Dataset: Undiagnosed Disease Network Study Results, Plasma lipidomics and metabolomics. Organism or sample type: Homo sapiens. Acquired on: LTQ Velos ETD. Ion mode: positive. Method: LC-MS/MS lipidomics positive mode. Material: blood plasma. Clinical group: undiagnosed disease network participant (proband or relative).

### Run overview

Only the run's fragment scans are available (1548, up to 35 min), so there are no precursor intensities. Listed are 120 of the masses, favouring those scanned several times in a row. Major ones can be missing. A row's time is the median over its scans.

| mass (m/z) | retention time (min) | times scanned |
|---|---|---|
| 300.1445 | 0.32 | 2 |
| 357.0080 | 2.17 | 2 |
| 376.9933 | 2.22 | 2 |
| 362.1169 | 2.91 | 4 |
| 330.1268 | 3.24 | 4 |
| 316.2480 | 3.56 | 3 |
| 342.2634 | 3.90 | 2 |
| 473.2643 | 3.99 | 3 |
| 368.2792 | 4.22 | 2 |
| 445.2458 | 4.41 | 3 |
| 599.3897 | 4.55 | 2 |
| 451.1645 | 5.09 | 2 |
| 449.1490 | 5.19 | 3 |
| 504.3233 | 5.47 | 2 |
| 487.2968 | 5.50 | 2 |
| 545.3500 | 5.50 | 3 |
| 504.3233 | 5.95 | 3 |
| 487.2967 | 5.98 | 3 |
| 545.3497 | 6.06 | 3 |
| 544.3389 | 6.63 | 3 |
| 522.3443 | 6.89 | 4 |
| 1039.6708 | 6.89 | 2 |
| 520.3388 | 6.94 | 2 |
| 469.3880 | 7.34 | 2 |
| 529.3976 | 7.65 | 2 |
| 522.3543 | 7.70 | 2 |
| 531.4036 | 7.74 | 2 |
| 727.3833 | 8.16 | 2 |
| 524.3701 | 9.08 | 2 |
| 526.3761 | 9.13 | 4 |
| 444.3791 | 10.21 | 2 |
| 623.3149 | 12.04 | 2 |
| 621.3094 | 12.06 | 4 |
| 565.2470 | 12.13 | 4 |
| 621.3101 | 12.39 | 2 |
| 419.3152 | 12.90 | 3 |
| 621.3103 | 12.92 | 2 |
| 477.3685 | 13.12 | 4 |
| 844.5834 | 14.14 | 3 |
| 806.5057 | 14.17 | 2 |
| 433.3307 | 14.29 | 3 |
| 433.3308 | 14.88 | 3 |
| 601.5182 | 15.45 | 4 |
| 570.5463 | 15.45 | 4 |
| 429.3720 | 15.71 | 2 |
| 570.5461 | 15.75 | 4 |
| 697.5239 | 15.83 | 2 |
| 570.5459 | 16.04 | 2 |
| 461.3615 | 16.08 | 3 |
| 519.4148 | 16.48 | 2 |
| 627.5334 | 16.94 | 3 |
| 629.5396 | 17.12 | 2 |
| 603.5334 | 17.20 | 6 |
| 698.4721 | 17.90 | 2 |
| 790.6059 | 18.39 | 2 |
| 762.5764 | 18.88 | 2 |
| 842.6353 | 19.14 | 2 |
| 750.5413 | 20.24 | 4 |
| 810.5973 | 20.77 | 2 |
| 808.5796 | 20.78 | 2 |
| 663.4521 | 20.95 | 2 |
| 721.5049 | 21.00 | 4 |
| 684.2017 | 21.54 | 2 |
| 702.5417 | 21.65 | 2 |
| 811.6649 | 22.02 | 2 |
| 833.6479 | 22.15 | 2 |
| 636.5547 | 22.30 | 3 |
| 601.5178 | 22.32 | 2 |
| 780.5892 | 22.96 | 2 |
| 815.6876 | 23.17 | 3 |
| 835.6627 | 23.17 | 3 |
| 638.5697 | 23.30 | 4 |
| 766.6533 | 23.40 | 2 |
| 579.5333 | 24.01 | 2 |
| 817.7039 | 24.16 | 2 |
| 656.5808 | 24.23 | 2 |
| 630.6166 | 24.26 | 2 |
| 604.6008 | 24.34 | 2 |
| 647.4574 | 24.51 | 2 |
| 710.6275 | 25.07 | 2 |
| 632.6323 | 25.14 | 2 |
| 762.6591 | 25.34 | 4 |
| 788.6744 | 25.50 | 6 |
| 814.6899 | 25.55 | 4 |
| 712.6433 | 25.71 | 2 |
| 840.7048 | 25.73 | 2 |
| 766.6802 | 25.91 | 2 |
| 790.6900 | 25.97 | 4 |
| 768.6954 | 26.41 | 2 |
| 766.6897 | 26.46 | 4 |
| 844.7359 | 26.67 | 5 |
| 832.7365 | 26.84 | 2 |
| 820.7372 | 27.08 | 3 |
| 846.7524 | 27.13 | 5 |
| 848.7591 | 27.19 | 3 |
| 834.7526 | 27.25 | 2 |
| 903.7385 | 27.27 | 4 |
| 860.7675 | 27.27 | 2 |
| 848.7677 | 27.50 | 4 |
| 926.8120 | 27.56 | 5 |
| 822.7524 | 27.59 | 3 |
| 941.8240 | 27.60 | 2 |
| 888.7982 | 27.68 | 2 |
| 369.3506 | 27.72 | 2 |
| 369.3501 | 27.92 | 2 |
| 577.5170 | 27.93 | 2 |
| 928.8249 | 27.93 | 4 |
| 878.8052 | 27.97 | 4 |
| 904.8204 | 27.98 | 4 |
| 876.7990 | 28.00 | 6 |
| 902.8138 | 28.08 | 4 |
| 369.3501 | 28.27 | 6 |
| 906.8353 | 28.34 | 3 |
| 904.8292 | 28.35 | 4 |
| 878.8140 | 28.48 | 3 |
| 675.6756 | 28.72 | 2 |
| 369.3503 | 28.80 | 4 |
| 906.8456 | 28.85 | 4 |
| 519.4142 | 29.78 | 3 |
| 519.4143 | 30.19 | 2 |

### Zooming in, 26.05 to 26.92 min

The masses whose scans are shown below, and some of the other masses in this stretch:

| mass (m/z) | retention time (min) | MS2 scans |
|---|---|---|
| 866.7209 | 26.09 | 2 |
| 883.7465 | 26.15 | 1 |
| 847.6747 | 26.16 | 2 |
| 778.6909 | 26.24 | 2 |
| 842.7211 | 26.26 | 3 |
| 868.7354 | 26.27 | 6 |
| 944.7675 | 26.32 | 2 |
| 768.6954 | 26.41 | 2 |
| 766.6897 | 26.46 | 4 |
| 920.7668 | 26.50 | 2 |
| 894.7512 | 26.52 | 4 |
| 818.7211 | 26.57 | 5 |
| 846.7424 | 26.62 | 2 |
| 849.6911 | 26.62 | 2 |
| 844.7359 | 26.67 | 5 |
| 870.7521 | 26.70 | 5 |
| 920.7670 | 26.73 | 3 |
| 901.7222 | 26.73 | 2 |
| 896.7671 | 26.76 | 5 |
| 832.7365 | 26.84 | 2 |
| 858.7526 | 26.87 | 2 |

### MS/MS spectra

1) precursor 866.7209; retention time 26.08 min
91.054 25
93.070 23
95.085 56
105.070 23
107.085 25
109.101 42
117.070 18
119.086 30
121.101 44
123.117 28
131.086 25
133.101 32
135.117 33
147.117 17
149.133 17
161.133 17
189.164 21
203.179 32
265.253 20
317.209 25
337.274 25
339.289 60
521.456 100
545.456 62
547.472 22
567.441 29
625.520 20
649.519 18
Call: triacylglycerol; TG 52:7; C55H92O6; [M+NH4]+. Only the total of carbons and double bonds is known.
Peak formulas, by exact mass:
- m/z 649.519 C43H69O4+
- m/z 625.520 C41H69O4+
- m/z 567.441 C37H59O4+
- m/z 547.472 C35H63O4+
- m/z 545.456 C35H61O4+
- m/z 521.456 C33H61O4+
- m/z 339.289 C21H39O3+
- m/z 337.274 C21H37O3+
- m/z 265.253 C18H33O+
- m/z 203.179 C15H23+
- m/z 189.164 C14H21+
- m/z 161.133 C12H17+
- m/z 149.133 C11H17+
- m/z 147.117 C11H15+
- m/z 135.117 C10H15+
- m/z 133.101 C10H13+
- m/z 131.086 C10H11+
- m/z 123.117 C9H15+
- m/z 121.101 C9H13+
- m/z 119.086 C9H11+
- m/z 117.070 C9H9+
- m/z 109.101 C8H13+
- m/z 107.085 C8H11+
- m/z 105.070 C8H9+
- m/z 95.085 C7H11+
- m/z 93.070 C7H9+
- m/z 91.054 C7H7+

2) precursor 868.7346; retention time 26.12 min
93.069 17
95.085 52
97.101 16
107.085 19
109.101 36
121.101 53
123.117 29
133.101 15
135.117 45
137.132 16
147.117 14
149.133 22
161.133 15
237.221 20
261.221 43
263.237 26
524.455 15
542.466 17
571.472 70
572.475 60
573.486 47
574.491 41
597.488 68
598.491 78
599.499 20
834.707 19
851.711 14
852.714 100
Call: [M+NH4]+ of TG 52:6, C55H94O6 (rule-based lipid annotation).
Peak formulas, by exact mass:
- m/z 851.711 C55H95O6+
- m/z 834.707 C55H94O5+•
- m/z 597.488 C39H65O4+
- m/z 573.486 C37H65O4+
- m/z 571.472 C37H63O4+
- m/z 263.237 C18H31O+
- m/z 261.221 C18H29O+
- m/z 237.221 C16H29O+
- m/z 161.133 C12H17+
- m/z 149.133 C11H17+
- m/z 147.117 C11H15+
- m/z 137.132 C10H17+
- m/z 135.117 C10H15+
- m/z 133.101 C10H13+
- m/z 123.117 C9H15+
- m/z 121.101 C9H13+
- m/z 109.101 C8H13+
- m/z 107.085 C8H11+
- m/z 97.101 C7H13+
- m/z 95.085 C7H11+
- m/z 93.069 C7H9+

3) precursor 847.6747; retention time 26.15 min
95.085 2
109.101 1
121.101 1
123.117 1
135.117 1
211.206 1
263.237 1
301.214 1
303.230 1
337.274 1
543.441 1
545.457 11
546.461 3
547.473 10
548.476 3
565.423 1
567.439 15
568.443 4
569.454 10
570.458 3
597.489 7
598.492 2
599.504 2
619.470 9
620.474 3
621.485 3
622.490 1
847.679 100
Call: Ion C53H92NaO6+, likely [M+Na]+ of C53H92O6; structure open. Confidence 0.98.
Peak formulas, by exact mass:
- m/z 847.679 C53H92NaO6+ precursor
- m/z 619.470 C39H64NaO4+
- m/z 547.473 C35H63O4+
- m/z 337.274 C21H37O3+
- m/z 303.230 C18H32NaO2+
- m/z 301.214 C18H30NaO2+
- m/z 263.237 C18H31O+
- m/z 211.206 C14H27O+
- m/z 135.117 C10H15+
- m/z 123.117 C9H15+
- m/z 121.101 C9H13+
- m/z 109.101 C8H13+
- m/z 95.085 C7H11+

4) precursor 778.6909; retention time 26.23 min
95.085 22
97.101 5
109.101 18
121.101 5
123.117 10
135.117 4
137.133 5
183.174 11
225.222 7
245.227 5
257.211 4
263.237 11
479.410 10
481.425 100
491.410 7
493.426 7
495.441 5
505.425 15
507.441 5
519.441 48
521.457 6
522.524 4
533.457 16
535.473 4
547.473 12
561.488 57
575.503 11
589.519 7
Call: triacylglycerol; TG 45:2; C48H88O6; [M+NH4]+.
Peak formulas, by exact mass:
- m/z 589.519 C38H69O4+
- m/z 575.503 C37H67O4+
- m/z 561.488 C36H65O4+
- m/z 547.473 C35H63O4+
- m/z 533.457 C34H61O4+
- m/z 521.457 C33H61O4+
- m/z 519.441 C33H59O4+
- m/z 507.441 C32H59O4+
- m/z 505.425 C32H57O4+
- m/z 495.441 C31H59O4+
- m/z 493.426 C31H57O4+
- m/z 491.410 C31H55O4+
- m/z 481.425 C30H57O4+
- m/z 479.410 C30H55O4+
- m/z 263.237 C18H31O+
- m/z 245.227 C18H29+
- m/z 225.222 C15H29O+
- m/z 183.174 C12H23O+
- m/z 137.133 C10H17+
- m/z 135.117 C10H15+
- m/z 123.117 C9H15+
- m/z 121.101 C9H13+
- m/z 109.101 C8H13+
- m/z 97.101 C7H13+
- m/z 95.085 C7H11+

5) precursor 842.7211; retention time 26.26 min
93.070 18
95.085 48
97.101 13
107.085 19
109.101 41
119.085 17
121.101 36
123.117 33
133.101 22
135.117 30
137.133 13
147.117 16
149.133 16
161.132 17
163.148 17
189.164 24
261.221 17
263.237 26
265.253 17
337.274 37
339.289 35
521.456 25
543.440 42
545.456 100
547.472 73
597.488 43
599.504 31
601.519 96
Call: triacylglycerol; TG 50:5; C53H92O6; [M+NH4]+.
Peak formulas, by exact mass:
- m/z 601.519 C39H69O4+
- m/z 599.504 C39H67O4+
- m/z 597.488 C39H65O4+
- m/z 547.472 C35H63O4+
- m/z 545.456 C35H61O4+
- m/z 543.440 C35H59O4+
- m/z 521.456 C33H61O4+
- m/z 339.289 C21H39O3+
- m/z 337.274 C21H37O3+
- m/z 265.253 C18H33O+
- m/z 263.237 C18H31O+
- m/z 261.221 C18H29O+
- m/z 189.164 C14H21+
- m/z 163.148 C12H19+
- m/z 161.132 C12H17+
- m/z 149.133 C11H17+
- m/z 147.117 C11H15+
- m/z 137.133 C10H17+
- m/z 135.117 C10H15+
- m/z 133.101 C10H13+
- m/z 123.117 C9H15+
- m/z 121.101 C9H13+
- m/z 119.085 C9H11+
- m/z 109.101 C8H13+
- m/z 107.085 C8H11+
- m/z 97.101 C7H13+
- m/z 95.085 C7H11+
- m/z 93.070 C7H9+

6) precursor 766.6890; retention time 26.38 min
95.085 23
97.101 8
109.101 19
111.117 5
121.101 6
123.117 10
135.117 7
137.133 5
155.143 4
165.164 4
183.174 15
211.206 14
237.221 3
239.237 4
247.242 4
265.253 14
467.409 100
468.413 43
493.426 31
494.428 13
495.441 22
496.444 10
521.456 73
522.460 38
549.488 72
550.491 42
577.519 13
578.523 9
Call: [M+NH4]+ of TG 44:1, C47H88O6 (rule-based lipid annotation).
Peak formulas, by exact mass:
- m/z 577.519 C37H69O4+
- m/z 549.488 C35H65O4+
- m/z 521.456 C33H61O4+
- m/z 495.441 C31H59O4+
- m/z 493.426 C31H57O4+
- m/z 467.409 C29H55O4+
- m/z 265.253 C18H33O+
- m/z 247.242 C18H31+
- m/z 211.206 C14H27O+
- m/z 183.174 C12H23O+
- m/z 137.133 C10H17+
- m/z 135.117 C10H15+
- m/z 123.117 C9H15+
- m/z 121.101 C9H13+
- m/z 111.117 C8H15+
- m/z 109.101 C8H13+
- m/z 97.101 C7H13+
- m/z 95.085 C7H11+

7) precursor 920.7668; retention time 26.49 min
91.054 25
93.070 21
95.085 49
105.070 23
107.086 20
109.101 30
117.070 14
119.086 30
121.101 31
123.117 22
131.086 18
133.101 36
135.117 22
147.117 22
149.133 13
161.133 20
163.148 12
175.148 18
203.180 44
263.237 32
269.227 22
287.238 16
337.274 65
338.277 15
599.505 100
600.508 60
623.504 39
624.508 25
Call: Level 3: TG 56:8 | C59H98O6 | [M+NH4]+.
Peak formulas, by exact mass:
- m/z 624.508 C41H68O4+•
- m/z 623.504 C41H67O4+
- m/z 600.508 C39H68O4+•
- m/z 599.505 C39H67O4+
- m/z 337.274 C21H37O3+
- m/z 287.238 C20H31O+
- m/z 269.227 C20H29+
- m/z 263.237 C18H31O+
- m/z 203.180 C15H23+
- m/z 175.148 C13H19+
- m/z 163.148 C12H19+
- m/z 161.133 C12H17+
- m/z 149.133 C11H17+
- m/z 147.117 C11H15+
- m/z 135.117 C10H15+
- m/z 133.101 C10H13+
- m/z 131.086 C10H11+
- m/z 123.117 C9H15+
- m/z 121.101 C9H13+
- m/z 119.086 C9H11+
- m/z 117.070 C9H9+
- m/z 109.101 C8H13+
- m/z 107.086 C8H11+
- m/z 105.070 C8H9+
- m/z 95.085 C7H11+
- m/z 93.070 C7H9+
- m/z 91.054 C7H7+

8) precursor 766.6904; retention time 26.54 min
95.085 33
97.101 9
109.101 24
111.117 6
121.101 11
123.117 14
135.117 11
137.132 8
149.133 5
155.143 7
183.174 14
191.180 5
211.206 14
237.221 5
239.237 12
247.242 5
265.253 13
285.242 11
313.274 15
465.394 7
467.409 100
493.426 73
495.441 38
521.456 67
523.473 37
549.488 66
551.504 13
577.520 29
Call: Lipid: TG 44:1 (C47H88O6, [M+NH4]+). Only the total of carbons and double bonds is known.
Peak formulas, by exact mass:
- m/z 577.520 C37H69O4+
- m/z 551.504 C35H67O4+
- m/z 549.488 C35H65O4+
- m/z 523.473 C33H63O4+
- m/z 521.456 C33H61O4+
- m/z 495.441 C31H59O4+
- m/z 493.426 C31H57O4+
- m/z 467.409 C29H55O4+
- m/z 465.394 C29H53O4+
- m/z 313.274 C19H37O3+
- m/z 285.242 C17H33O3+
- m/z 265.253 C18H33O+
- m/z 247.242 C18H31+
- m/z 239.237 C16H31O+
- m/z 237.221 C16H29O+
- m/z 211.206 C14H27O+
- m/z 191.180 C14H23+
- m/z 183.174 C12H23O+
- m/z 155.143 C10H19O+
- m/z 149.133 C11H17+
- m/z 137.132 C10H17+
- m/z 135.117 C10H15+
- m/z 123.117 C9H15+
- m/z 121.101 C9H13+
- m/z 111.117 C8H15+
- m/z 109.101 C8H13+
- m/z 97.101 C7H13+
- m/z 95.085 C7H11+

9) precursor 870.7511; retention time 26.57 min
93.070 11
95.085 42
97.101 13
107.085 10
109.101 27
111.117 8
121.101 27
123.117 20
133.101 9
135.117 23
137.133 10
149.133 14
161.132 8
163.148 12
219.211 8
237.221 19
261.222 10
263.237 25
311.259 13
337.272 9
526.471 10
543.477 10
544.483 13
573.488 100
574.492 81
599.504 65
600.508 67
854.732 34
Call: triacylglycerol; TG 52:5; C55H96O6; [M+NH4]+. Only the total of carbons and double bonds is known.
Peak formulas, by exact mass:
- m/z 854.732 C55H98O6+•
- m/z 599.504 C39H67O4+
- m/z 573.488 C37H65O4+
- m/z 544.483 C36H64O3+•
- m/z 543.477 C36H63O3+
- m/z 337.272 C21H37O3+
- m/z 311.259 C19H35O3+
- m/z 263.237 C18H31O+
- m/z 261.222 C18H29O+
- m/z 237.221 C16H29O+
- m/z 219.211 C16H27+
- m/z 163.148 C12H19+
- m/z 161.132 C12H17+
- m/z 149.133 C11H17+
- m/z 137.133 C10H17+
- m/z 135.117 C10H15+
- m/z 133.101 C10H13+
- m/z 123.117 C9H15+
- m/z 121.101 C9H13+
- m/z 111.117 C8H15+
- m/z 109.101 C8H13+
- m/z 107.085 C8H11+
- m/z 97.101 C7H13+
- m/z 95.085 C7H11+
- m/z 93.070 C7H9+

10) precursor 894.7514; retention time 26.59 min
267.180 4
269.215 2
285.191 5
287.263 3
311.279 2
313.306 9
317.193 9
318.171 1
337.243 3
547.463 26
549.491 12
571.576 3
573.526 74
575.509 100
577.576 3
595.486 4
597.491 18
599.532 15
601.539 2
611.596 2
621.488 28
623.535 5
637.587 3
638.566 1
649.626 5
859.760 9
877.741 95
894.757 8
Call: The ion is C57H100NO6+. Confidence 0.98. Likely class: Glycerolipids.
Peak formulas, by exact mass:
- m/z 894.757 C57H100NO6+ precursor
- m/z 649.626 C46H81O+
- m/z 621.488 C41H65O4+
- m/z 597.491 C39H65O4+
- m/z 575.509 C40H65NO+•
- m/z 573.526 C38H69O3+

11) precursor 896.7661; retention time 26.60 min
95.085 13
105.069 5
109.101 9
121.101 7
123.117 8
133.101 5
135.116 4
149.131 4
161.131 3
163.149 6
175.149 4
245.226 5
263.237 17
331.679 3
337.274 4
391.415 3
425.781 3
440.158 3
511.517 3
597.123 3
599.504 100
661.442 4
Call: Level 3: TG 54:6 | C57H98O6 | [M+NH4]+. Sum composition; the individual chains are not resolved.
Peak formulas, by exact mass:
- m/z 599.504 C39H67O4+
- m/z 337.274 C21H37O3+
- m/z 263.237 C18H31O+
- m/z 245.226 C18H29+
- m/z 175.149 C13H19+
- m/z 163.149 C12H19+
- m/z 133.101 C10H13+
- m/z 123.117 C9H15+
- m/z 121.101 C9H13+
- m/z 109.101 C8H13+
- m/z 105.069 C8H9+
- m/z 95.085 C7H11+

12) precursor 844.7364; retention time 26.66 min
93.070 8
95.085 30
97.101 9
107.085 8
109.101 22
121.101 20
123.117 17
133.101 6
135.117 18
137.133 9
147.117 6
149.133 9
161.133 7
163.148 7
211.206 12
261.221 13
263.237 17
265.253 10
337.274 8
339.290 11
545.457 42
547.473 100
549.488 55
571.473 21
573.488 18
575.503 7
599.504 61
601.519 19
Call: [M+NH4]+ of TG 50:4, C53H94O6 (rule-based lipid annotation). Sum composition; the individual chains are not resolved.
Peak formulas, by exact mass:
- m/z 601.519 C39H69O4+
- m/z 599.504 C39H67O4+
- m/z 575.503 C37H67O4+
- m/z 573.488 C37H65O4+
- m/z 571.473 C37H63O4+
- m/z 549.488 C35H65O4+
- m/z 547.473 C35H63O4+
- m/z 545.457 C35H61O4+
- m/z 339.290 C21H39O3+
- m/z 337.274 C21H37O3+
- m/z 265.253 C18H33O+
- m/z 263.237 C18H31O+
- m/z 261.221 C18H29O+
- m/z 211.206 C14H27O+
- m/z 163.148 C12H19+
- m/z 161.133 C12H17+
- m/z 149.133 C11H17+
- m/z 147.117 C11H15+
- m/z 137.133 C10H17+
- m/z 135.117 C10H15+
- m/z 133.101 C10H13+
- m/z 123.117 C9H15+
- m/z 121.101 C9H13+
- m/z 109.101 C8H13+
- m/z 107.085 C8H11+
- m/z 97.101 C7H13+
- m/z 95.085 C7H11+
- m/z 93.070 C7H9+

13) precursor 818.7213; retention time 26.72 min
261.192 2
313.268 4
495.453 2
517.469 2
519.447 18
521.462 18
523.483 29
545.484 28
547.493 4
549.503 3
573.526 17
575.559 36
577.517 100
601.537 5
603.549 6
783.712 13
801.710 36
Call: Ion formula probably C51H96NO6+.
Peak formulas, by exact mass:
- m/z 783.712 C51H93NO4+•
- m/z 577.517 C37H69O4+
- m/z 573.526 C38H69O3+

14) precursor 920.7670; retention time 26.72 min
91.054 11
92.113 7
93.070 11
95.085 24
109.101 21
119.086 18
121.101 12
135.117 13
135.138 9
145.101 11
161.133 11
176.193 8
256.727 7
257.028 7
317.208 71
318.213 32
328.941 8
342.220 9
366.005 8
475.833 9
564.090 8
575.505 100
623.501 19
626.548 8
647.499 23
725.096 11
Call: [M+NH4]+ of TG 56:8, C59H98O6 (rule-based lipid annotation).
Peak formulas, by exact mass:
- m/z 623.501 C41H67O4+
- m/z 575.505 C37H67O4+
- m/z 161.133 C12H17+
- m/z 145.101 C11H13+
- m/z 135.117 C10H15+
- m/z 121.101 C9H13+
- m/z 119.086 C9H11+
- m/z 109.101 C8H13+
- m/z 95.085 C7H11+
- m/z 93.070 C7H9+
- m/z 91.054 C7H7+

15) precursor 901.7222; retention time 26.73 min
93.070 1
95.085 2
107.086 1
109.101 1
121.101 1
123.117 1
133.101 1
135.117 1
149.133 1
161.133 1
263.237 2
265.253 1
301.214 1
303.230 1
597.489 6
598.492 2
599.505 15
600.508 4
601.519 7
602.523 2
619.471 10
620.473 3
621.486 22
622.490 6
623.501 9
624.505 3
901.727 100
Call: Comes out with scan 11, and the two masses fit one molecule, C57H98O6, as [M+NH4]+ there and [M+Na]+ here. The ion is then C57H98NaO6+.
Peak formulas, by exact mass:
- m/z 901.727 C57H98NaO6+ precursor
- m/z 599.505 C39H67O4+
- m/z 597.489 C39H65O4+
- m/z 303.230 C18H32NaO2+
- m/z 301.214 C18H30NaO2+
- m/z 265.253 C18H33O+
- m/z 263.237 C18H31O+
- m/z 135.117 C10H15+
- m/z 123.117 C9H15+
- m/z 121.101 C9H13+
- m/z 109.101 C8H13+
- m/z 95.085 C7H11+

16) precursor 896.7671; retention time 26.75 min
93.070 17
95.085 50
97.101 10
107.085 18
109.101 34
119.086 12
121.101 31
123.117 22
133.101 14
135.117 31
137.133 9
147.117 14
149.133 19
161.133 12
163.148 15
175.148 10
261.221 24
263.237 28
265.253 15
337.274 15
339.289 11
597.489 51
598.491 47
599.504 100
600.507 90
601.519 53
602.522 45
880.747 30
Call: Level 3: TG 54:6 | C57H98O6 | [M+NH4]+.
Peak formulas, by exact mass:
- m/z 880.747 C57H100O6+•
- m/z 601.519 C39H69O4+
- m/z 599.504 C39H67O4+
- m/z 597.489 C39H65O4+
- m/z 339.289 C21H39O3+
- m/z 337.274 C21H37O3+
- m/z 265.253 C18H33O+
- m/z 263.237 C18H31O+
- m/z 261.221 C18H29O+
- m/z 175.148 C13H19+
- m/z 163.148 C12H19+
- m/z 161.133 C12H17+
- m/z 149.133 C11H17+
- m/z 147.117 C11H15+
- m/z 137.133 C10H17+
- m/z 135.117 C10H15+
- m/z 133.101 C10H13+
- m/z 123.117 C9H15+
- m/z 121.101 C9H13+
- m/z 119.086 C9H11+
- m/z 109.101 C8H13+
- m/z 107.085 C8H11+
- m/z 97.101 C7H13+
- m/z 95.085 C7H11+
- m/z 93.070 C7H9+

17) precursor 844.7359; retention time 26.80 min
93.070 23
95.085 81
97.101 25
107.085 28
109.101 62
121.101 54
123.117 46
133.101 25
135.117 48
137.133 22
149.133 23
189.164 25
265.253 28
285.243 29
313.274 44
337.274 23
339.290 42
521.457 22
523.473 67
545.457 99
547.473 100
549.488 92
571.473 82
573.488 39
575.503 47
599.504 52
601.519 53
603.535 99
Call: [M+NH4]+ of TG 50:4, C53H94O6 (rule-based lipid annotation).
Peak formulas, by exact mass:
- m/z 603.535 C39H71O4+
- m/z 601.519 C39H69O4+
- m/z 599.504 C39H67O4+
- m/z 575.503 C37H67O4+
- m/z 573.488 C37H65O4+
- m/z 571.473 C37H63O4+
- m/z 549.488 C35H65O4+
- m/z 547.473 C35H63O4+
- m/z 545.457 C35H61O4+
- m/z 523.473 C33H63O4+
- m/z 521.457 C33H61O4+
- m/z 339.290 C21H39O3+
- m/z 337.274 C21H37O3+
- m/z 313.274 C19H37O3+
- m/z 285.243 C17H33O3+
- m/z 265.253 C18H33O+
- m/z 189.164 C14H21+
- m/z 149.133 C11H17+
- m/z 137.133 C10H17+
- m/z 135.117 C10H15+
- m/z 133.101 C10H13+
- m/z 123.117 C9H15+
- m/z 121.101 C9H13+
- m/z 109.101 C8H13+
- m/z 107.085 C8H11+
- m/z 97.101 C7H13+
- m/z 95.085 C7H11+
- m/z 93.070 C7H9+

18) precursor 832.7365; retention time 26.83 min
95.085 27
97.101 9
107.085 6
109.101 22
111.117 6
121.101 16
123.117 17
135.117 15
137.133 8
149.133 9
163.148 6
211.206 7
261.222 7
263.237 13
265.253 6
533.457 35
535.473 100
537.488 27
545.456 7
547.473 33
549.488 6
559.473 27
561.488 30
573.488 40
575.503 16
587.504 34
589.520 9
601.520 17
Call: Lipid: TG 49:3 (C52H94O6, [M+NH4]+).
Peak formulas, by exact mass:
- m/z 601.520 C39H69O4+
- m/z 589.520 C38H69O4+
- m/z 587.504 C38H67O4+
- m/z 575.503 C37H67O4+
- m/z 573.488 C37H65O4+
- m/z 561.488 C36H65O4+
- m/z 559.473 C36H63O4+
- m/z 549.488 C35H65O4+
- m/z 547.473 C35H63O4+
- m/z 545.456 C35H61O4+
- m/z 537.488 C34H65O4+
- m/z 535.473 C34H63O4+
- m/z 533.457 C34H61O4+
- m/z 265.253 C18H33O+
- m/z 263.237 C18H31O+
- m/z 261.222 C18H29O+
- m/z 211.206 C14H27O+
- m/z 163.148 C12H19+
- m/z 149.133 C11H17+
- m/z 137.133 C10H17+
- m/z 135.117 C10H15+
- m/z 123.117 C9H15+
- m/z 121.101 C9H13+
- m/z 111.117 C8H15+
- m/z 109.101 C8H13+
- m/z 107.085 C8H11+
- m/z 97.101 C7H13+
- m/z 95.085 C7H11+

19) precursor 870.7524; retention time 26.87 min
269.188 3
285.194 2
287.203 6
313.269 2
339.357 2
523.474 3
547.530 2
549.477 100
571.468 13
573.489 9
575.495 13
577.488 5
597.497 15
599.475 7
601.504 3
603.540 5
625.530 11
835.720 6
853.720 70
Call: The ion is C55H100NO6+. Confidence 0.91.
Peak formulas, by exact mass:
- m/z 835.720 C55H95O5+
- m/z 573.489 C37H65O4+
- m/z 549.477 C34H63NO4+•

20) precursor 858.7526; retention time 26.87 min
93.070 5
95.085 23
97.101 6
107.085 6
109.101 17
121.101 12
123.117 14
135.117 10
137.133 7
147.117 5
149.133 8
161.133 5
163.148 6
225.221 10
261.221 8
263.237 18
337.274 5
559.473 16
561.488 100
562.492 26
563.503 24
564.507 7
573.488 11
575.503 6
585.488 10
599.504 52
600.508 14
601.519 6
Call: [M+NH4]+ of TG 51:4, C54H96O6 (rule-based lipid annotation).
Peak formulas, by exact mass:
- m/z 601.519 C39H69O4+
- m/z 599.504 C39H67O4+
- m/z 585.488 C38H65O4+
- m/z 575.503 C37H67O4+
- m/z 573.488 C37H65O4+
- m/z 563.503 C36H67O4+
- m/z 561.488 C36H65O4+
- m/z 559.473 C36H63O4+
- m/z 337.274 C21H37O3+
- m/z 263.237 C18H31O+
- m/z 261.221 C18H29O+
- m/z 225.221 C15H29O+
- m/z 163.148 C12H19+
- m/z 161.133 C12H17+
- m/z 149.133 C11H17+
- m/z 147.117 C11H15+
- m/z 137.133 C10H17+
- m/z 135.117 C10H15+
- m/z 123.117 C9H15+
- m/z 121.101 C9H13+
- m/z 109.101 C8H13+
- m/z 107.085 C8H11+
- m/z 97.101 C7H13+
- m/z 95.085 C7H11+
- m/z 93.070 C7H9+

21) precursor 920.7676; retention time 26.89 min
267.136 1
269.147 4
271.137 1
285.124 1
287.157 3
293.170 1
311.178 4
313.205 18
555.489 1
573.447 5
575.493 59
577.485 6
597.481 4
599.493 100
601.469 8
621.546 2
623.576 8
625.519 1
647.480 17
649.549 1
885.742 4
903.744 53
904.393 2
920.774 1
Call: The ion is C59H102NO6+. Confidence 1.00.
Peak formulas, by exact mass:
- m/z 920.774 C59H102NO6+ precursor
- m/z 903.744 C59H99O6+
- m/z 623.576 C43H75O2+
- m/z 599.493 C38H65NO4+•
- m/z 575.493 C36H65NO4+•
- m/z 313.205 C20H27NO2+•
- m/z 311.178 C24H23+

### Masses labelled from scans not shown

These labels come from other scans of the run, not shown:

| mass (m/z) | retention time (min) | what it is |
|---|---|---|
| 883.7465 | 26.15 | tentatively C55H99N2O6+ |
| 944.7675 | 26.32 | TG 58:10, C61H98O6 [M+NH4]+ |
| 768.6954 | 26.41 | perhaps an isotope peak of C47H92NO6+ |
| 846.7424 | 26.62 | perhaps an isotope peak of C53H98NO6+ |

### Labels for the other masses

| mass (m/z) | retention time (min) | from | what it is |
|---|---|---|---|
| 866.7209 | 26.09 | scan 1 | TG 52:7, C55H92O6 [M+NH4]+ |
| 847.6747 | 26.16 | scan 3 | probably C53H92O6 [M+Na]+ |
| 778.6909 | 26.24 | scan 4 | TG 45:2, C48H88O6 [M+NH4]+ |
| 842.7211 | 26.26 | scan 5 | TG 50:5, C53H92O6 [M+NH4]+ |
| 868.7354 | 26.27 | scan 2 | TG 52:6, C55H94O6 [M+NH4]+ |
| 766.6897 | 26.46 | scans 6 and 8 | TG 44:1, C47H88O6 [M+NH4]+ |
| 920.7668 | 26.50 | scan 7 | TG 56:8, C59H98O6 [M+NH4]+ |
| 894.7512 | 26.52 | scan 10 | C57H100NO6+ |
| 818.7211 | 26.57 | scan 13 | tentatively C51H96NO6+ |
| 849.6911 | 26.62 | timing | probably [M+Na]+ of the molecule that gives 844.7359 (TG 50:4) |
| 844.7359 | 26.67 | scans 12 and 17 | TG 50:4, C53H94O6 [M+NH4]+ |
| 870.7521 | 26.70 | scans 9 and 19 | TG 52:5, C55H96O6 [M+NH4]+ |
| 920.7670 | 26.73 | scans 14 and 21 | TG 56:8, C59H98O6 [M+NH4]+ |
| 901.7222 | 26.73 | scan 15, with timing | probably [M+Na]+ of the molecule that gives 896.7671 (TG 54:6) |
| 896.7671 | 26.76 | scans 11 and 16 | TG 54:6, C57H98O6 [M+NH4]+ |
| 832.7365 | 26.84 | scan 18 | TG 49:3, C52H94O6 [M+NH4]+ |
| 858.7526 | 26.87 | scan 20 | TG 51:4, C54H96O6 [M+NH4]+ |

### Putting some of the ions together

- At 26.67 min, 2 masses probably come from one molecule, TG 50:4 (C53H94O6): 844.7359 [M+NH4]+ and 849.6911 [M+Na]+.
- At 26.76 min, 2 masses probably come from one molecule, TG 54:6 (C57H98O6): 896.7671 [M+NH4]+ and 901.7222 [M+Na]+.